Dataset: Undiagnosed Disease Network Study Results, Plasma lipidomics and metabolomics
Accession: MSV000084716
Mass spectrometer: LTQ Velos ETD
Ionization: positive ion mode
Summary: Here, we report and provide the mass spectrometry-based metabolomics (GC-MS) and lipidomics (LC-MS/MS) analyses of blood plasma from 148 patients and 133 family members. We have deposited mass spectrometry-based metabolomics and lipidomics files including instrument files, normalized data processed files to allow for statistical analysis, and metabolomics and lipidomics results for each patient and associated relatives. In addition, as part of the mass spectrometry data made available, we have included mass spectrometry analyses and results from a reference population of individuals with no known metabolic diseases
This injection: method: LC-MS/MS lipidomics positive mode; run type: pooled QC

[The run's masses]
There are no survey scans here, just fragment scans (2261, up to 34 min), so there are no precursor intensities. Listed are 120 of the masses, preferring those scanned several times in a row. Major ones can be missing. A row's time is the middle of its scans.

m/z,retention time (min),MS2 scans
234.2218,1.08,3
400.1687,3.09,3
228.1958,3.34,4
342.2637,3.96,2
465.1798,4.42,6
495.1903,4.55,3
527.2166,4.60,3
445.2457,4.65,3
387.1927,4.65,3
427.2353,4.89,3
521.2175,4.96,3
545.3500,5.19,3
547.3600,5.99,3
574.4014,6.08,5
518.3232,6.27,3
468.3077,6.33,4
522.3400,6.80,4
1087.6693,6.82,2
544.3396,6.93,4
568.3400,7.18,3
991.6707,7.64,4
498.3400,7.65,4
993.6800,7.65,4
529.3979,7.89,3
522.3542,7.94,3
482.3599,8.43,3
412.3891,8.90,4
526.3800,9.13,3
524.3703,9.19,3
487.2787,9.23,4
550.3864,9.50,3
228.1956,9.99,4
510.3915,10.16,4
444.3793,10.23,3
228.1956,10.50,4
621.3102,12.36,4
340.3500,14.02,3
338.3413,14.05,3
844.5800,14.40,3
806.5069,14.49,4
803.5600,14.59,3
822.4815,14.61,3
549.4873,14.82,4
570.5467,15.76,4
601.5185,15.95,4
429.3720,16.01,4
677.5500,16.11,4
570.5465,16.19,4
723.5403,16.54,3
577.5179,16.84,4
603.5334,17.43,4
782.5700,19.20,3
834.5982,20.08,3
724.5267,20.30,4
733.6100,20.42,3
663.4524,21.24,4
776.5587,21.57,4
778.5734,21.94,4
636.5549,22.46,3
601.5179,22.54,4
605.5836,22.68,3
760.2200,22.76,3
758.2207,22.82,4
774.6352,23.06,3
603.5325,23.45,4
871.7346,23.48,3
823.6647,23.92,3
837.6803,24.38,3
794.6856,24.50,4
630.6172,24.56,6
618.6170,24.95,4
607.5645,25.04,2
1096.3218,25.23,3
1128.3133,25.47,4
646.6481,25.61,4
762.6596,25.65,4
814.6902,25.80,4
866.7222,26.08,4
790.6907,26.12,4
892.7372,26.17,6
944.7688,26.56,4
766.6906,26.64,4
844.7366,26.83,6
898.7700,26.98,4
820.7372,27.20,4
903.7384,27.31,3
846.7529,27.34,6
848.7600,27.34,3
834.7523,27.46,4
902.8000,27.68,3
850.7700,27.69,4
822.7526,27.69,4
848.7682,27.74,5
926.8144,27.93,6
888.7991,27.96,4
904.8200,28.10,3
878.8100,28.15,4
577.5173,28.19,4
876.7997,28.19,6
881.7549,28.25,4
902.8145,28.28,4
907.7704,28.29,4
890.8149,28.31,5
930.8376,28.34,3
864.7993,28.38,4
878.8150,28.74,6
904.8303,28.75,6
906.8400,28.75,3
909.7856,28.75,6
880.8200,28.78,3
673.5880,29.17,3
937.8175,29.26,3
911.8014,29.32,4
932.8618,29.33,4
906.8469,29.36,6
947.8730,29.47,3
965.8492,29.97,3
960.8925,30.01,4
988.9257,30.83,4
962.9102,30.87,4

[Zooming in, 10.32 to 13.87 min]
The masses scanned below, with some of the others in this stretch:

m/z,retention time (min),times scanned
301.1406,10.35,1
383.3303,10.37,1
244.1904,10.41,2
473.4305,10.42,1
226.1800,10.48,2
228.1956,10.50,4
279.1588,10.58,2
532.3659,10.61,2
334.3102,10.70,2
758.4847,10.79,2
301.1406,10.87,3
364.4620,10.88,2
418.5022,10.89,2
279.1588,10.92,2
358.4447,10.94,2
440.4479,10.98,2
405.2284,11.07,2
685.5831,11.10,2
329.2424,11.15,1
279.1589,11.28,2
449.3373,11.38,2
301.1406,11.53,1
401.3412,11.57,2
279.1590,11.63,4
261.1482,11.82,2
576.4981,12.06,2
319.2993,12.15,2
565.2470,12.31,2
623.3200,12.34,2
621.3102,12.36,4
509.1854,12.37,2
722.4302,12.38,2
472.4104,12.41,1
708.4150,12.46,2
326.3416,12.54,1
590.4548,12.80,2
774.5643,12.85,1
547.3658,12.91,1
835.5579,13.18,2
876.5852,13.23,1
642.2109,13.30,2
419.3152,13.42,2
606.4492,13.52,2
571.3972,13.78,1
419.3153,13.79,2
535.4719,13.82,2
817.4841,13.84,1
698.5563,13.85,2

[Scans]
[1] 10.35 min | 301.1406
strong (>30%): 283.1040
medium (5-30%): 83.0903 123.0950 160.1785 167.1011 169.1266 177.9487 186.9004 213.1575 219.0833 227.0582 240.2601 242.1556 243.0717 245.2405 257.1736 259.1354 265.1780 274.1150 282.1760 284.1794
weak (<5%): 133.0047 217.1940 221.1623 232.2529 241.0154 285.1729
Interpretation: Ion formula probably C16H22NaO4+. A better scan would help confirm this. Some main peaks are unassigned, so the spectrum may be mixed.

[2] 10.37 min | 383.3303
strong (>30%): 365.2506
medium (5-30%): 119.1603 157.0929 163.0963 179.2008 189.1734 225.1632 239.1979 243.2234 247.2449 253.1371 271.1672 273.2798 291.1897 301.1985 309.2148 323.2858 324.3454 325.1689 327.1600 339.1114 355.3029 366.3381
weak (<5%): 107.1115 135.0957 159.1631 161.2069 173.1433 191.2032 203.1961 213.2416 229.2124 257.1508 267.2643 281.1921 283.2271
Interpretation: Ion formula probably C27H43O+. A better scan would help confirm this. Some main peaks are unassigned, so the spectrum may be mixed.

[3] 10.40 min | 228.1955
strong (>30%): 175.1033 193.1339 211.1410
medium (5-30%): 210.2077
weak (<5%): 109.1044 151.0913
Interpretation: Ion formula probably C13H26NO2+. A better scan would help confirm this. Some main peaks are unassigned, so the spectrum may be mixed.

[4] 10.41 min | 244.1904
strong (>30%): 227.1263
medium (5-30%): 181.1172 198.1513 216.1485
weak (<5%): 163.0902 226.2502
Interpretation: The ion is C13H26NO3+. A better scan would help confirm this. Some main peaks are unassigned, so the spectrum may be mixed.

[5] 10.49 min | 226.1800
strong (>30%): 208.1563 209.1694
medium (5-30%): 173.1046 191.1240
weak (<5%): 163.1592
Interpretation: The ion is C13H24NO2+. A better scan would help confirm this. Some main peaks are unassigned, so the spectrum may be mixed.

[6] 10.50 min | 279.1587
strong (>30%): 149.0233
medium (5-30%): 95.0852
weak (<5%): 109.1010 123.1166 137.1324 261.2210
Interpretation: Tentatively Dibutyl phthalate, CCCCOC(=O)c1ccccc1C(=O)OCCCC or a related isomer (C16H22O4, [M+H]+). Class: Benzene and substituted derivatives.
Peak formulas, by exact mass: 95.0852: C7H11+ loss of C9H12O4; 109.1010: C8H13+ loss of C8H10O4; 149.0233: C8H5O3+ loss of C8H18O

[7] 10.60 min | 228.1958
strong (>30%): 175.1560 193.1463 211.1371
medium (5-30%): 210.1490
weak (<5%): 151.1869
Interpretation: Ion formula probably C13H26NO2+. A better scan would help confirm this.

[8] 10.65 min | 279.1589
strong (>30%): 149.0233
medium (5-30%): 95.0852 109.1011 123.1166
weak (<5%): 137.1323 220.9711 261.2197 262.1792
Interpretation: Tentatively Dibutyl phthalate, CCCCOC(=O)c1ccccc1C(=O)OCCCC or a related isomer (C16H22O4, [M+H]+). Class: Benzene and substituted derivatives.
Peak formulas, by exact mass: 95.0852: C7H11+ loss of C9H12O4; 109.1011: C8H13+ loss of C8H10O4; 123.1166: C9H15+ loss of C7H8O4; 137.1323: C10H17+ loss of C6H6O4; 149.0233: C8H5O3+ loss of C8H18O

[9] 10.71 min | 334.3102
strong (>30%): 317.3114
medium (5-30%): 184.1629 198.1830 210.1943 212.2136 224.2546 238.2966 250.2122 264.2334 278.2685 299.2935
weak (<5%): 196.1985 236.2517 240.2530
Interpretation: The ion is C22H40NO+. A better scan would help confirm this. Some main peaks are unassigned, so the spectrum may be mixed.

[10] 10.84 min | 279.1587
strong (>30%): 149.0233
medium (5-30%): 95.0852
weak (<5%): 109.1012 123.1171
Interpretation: Tentatively Dibutyl phthalate, CCCCOC(=O)c1ccccc1C(=O)OCCCC or a related isomer (C16H22O4, [M+H]+). Class: Benzene and substituted derivatives.
Peak formulas, by exact mass: 95.0852: C7H11+ loss of C9H12O4; 109.1012: C8H13+ loss of C8H10O4; 149.0233: C8H5O3+ loss of C8H18O

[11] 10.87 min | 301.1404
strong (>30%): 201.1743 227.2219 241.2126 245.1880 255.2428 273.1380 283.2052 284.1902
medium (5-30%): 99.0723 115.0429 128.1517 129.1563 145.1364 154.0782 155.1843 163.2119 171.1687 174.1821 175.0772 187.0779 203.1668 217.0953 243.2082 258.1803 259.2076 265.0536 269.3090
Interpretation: Ion formula probably C16H22NaO4+. A better scan would help confirm this. Some main peaks are unassigned, so the spectrum may be mixed.

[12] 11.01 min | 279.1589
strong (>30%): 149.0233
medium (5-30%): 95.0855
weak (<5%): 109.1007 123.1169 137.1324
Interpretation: Tentatively Dibutyl phthalate, CCCCOC(=O)c1ccccc1C(=O)OCCCC or a related isomer (C16H22O4, [M+H]+). Class: Benzene and substituted derivatives.
Peak formulas, by exact mass: 95.0855: C7H11+ loss of C9H12O4; 109.1007: C8H13+ loss of C8H10O4; 149.0233: C8H5O3+ loss of C8H18O

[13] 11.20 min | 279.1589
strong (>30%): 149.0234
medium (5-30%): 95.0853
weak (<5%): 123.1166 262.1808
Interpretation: Tentatively Dibutyl phthalate, CCCCOC(=O)c1ccccc1C(=O)OCCCC or a related isomer (C16H22O4, [M+H]+). Class: Benzene and substituted derivatives.
Peak formulas, by exact mass: 95.0853: C7H11+ loss of C9H12O4; 149.0234: C8H5O3+ loss of C8H18O

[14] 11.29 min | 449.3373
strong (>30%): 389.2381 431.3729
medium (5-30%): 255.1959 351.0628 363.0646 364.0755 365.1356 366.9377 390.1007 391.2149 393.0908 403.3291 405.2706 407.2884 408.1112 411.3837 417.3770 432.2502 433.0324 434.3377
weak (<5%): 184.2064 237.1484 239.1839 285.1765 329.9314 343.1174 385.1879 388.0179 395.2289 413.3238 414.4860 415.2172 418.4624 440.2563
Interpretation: Ion formula probably C26H45N2O4+. A better scan would help confirm this. Some main peaks are unassigned, so the spectrum may be mixed.

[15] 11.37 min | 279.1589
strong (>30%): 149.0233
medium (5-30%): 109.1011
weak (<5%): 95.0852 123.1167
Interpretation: Tentatively Dibutyl phthalate, CCCCOC(=O)c1ccccc1C(=O)OCCCC or a related isomer (C16H22O4, [M+H]+). Class: Benzene and substituted derivatives.
Peak formulas, by exact mass: 95.0852: C7H11+ loss of C9H12O4; 109.1011: C8H13+ loss of C8H10O4; 149.0233: C8H5O3+ loss of C8H18O

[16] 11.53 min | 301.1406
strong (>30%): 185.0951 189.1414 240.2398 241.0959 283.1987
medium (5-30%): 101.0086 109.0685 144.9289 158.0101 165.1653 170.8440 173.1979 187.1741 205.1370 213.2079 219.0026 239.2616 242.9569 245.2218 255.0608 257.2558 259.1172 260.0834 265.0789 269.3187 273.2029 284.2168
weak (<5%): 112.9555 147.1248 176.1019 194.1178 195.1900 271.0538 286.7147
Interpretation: Ion formula probably C16H22NaO4+. Some main peaks are unassigned, so the spectrum may be mixed.

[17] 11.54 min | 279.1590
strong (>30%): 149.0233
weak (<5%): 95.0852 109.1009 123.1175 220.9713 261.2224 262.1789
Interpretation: Tentatively Dibutyl phthalate, CCCCOC(=O)c1ccccc1C(=O)OCCCC or a related isomer (C16H22O4, [M+H]+). Class: Benzene and substituted derivatives.
Peak formulas, by exact mass: 95.0852: C7H11+ loss of C9H12O4; 109.1009: C8H13+ loss of C8H10O4; 149.0233: C8H5O3+ loss of C8H18O

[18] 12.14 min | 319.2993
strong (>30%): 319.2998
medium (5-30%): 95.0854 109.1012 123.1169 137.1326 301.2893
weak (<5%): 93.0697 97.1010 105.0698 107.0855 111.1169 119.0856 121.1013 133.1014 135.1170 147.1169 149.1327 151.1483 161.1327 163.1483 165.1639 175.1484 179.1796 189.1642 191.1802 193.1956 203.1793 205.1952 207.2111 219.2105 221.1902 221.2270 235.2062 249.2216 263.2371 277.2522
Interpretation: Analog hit: FA 18:2 | [M+H-H2O]+ | delta +56.0626 | +C4H8. That gives C22H39O+. Most simply C4H8 more (longer chain), position undetermined. The scaffold is a hypothesis.
Peak formulas, by exact mass: 93.0697: C7H9+; 95.0854: C7H11+; 97.1010: C7H13+; 105.0698: C8H9+; 107.0855: C8H11+; 109.1012: C8H13+; 111.1169: C8H15+; 119.0856: C9H11+; 121.1013: C9H13+ loss of C13H26O; 123.1169: C9H15+ loss of C13H24O; 133.1014: C10H13+ loss of C12H26O; 135.1170: C10H15+ loss of C12H24O; 137.1326: C10H17+ loss of C12H22O; 147.1169: C11H15+ loss of C11H24O; 149.1327: C11H17+ loss of C11H22O; 151.1483: C11H19+ loss of C11H20O; 161.1327: C12H17+ loss of C10H22O; 163.1483: C12H19+ loss of C10H20O; 165.1639: C12H21+ loss of C10H18O; 175.1484: C13H19+ loss of C9H20O; 179.1796: C13H23+ loss of C9H16O; 189.1642: C14H21+ loss of C8H18O; 191.1802: C14H23+ loss of C8H16O; 193.1956: C14H25+ loss of C8H14O; 203.1793: C15H23+ loss of C7H16O; 205.1952: C15H25+ loss of C7H14O; 207.2111: C15H27+ loss of C7H12O; 219.2105: C16H27+ loss of C6H12O; 221.2270: C16H29+ loss of C6H10O; 235.2062: C16H27O+ loss of C6H12; 263.2371: C18H31O+ loss of C4H8; 301.2893: C22H37+ loss of H2O; 319.2998: precursor

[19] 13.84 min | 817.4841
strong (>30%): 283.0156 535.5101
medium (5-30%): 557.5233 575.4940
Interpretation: Ion formula probably C40H75NaO13P+. A better scan would help confirm this.
Peak formulas, by exact mass: 535.5101: C35H67O3+

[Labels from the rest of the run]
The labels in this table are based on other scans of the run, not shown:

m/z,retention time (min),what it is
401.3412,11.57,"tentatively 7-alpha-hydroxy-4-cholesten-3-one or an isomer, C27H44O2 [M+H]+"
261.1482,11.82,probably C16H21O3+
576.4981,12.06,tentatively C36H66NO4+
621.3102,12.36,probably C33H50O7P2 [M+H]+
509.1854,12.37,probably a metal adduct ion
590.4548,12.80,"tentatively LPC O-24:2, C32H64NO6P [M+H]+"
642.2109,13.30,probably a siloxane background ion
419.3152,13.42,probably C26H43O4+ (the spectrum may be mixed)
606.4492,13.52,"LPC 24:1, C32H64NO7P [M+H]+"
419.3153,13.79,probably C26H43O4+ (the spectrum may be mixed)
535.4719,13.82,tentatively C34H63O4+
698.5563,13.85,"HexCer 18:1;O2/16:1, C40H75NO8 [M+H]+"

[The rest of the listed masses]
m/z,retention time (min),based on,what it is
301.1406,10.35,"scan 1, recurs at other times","tentatively C16H22NaO4+ (the spectrum may be mixed) (perhaps background, or a peak's tail)"
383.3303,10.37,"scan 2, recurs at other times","tentatively C27H43O+ (the spectrum may be mixed) (perhaps background, or a peak's tail)"
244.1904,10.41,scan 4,probably C13H26NO3+ (the spectrum may be mixed)
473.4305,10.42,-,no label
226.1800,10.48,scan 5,probably C13H24NO2+ (the spectrum may be mixed)
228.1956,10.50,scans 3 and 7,tentatively C13H26NO2+ (the spectrum may be mixed)
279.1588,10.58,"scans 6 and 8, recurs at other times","tentatively Dibutyl phthalate or an isomer, C16H22O4 [M+H]+, usually a lab contaminant (perhaps background, or a peak's tail)"
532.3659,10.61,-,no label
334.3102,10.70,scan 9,probably C22H40NO+ (the spectrum may be mixed)
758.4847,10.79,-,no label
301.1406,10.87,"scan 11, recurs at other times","tentatively C16H22NaO4+ (the spectrum may be mixed) (perhaps background, or a peak's tail)"
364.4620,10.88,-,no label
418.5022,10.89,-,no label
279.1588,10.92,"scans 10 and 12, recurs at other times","tentatively Dibutyl phthalate or an isomer, C16H22O4 [M+H]+, usually a lab contaminant (perhaps background, or a peak's tail)"
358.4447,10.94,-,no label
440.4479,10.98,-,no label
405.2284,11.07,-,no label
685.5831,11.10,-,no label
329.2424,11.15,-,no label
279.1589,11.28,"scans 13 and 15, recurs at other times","tentatively Dibutyl phthalate or an isomer, C16H22O4 [M+H]+, usually a lab contaminant (perhaps background, or a peak's tail)"
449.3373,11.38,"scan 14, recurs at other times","tentatively C26H45N2O4+ (the spectrum may be mixed) (perhaps background, or a peak's tail)"
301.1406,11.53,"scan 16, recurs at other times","tentatively C16H22NaO4+ (the spectrum may be mixed) (perhaps background, or a peak's tail)"
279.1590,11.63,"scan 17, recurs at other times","tentatively Dibutyl phthalate or an isomer, C16H22O4 [M+H]+, usually a lab contaminant (perhaps background, or a peak's tail)"
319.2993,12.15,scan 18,C22H39O+
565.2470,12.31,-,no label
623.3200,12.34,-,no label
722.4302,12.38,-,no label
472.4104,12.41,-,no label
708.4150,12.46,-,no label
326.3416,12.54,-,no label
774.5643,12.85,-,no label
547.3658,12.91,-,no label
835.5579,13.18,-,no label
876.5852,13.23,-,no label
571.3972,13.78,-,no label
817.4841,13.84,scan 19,tentatively C40H75NaO13P+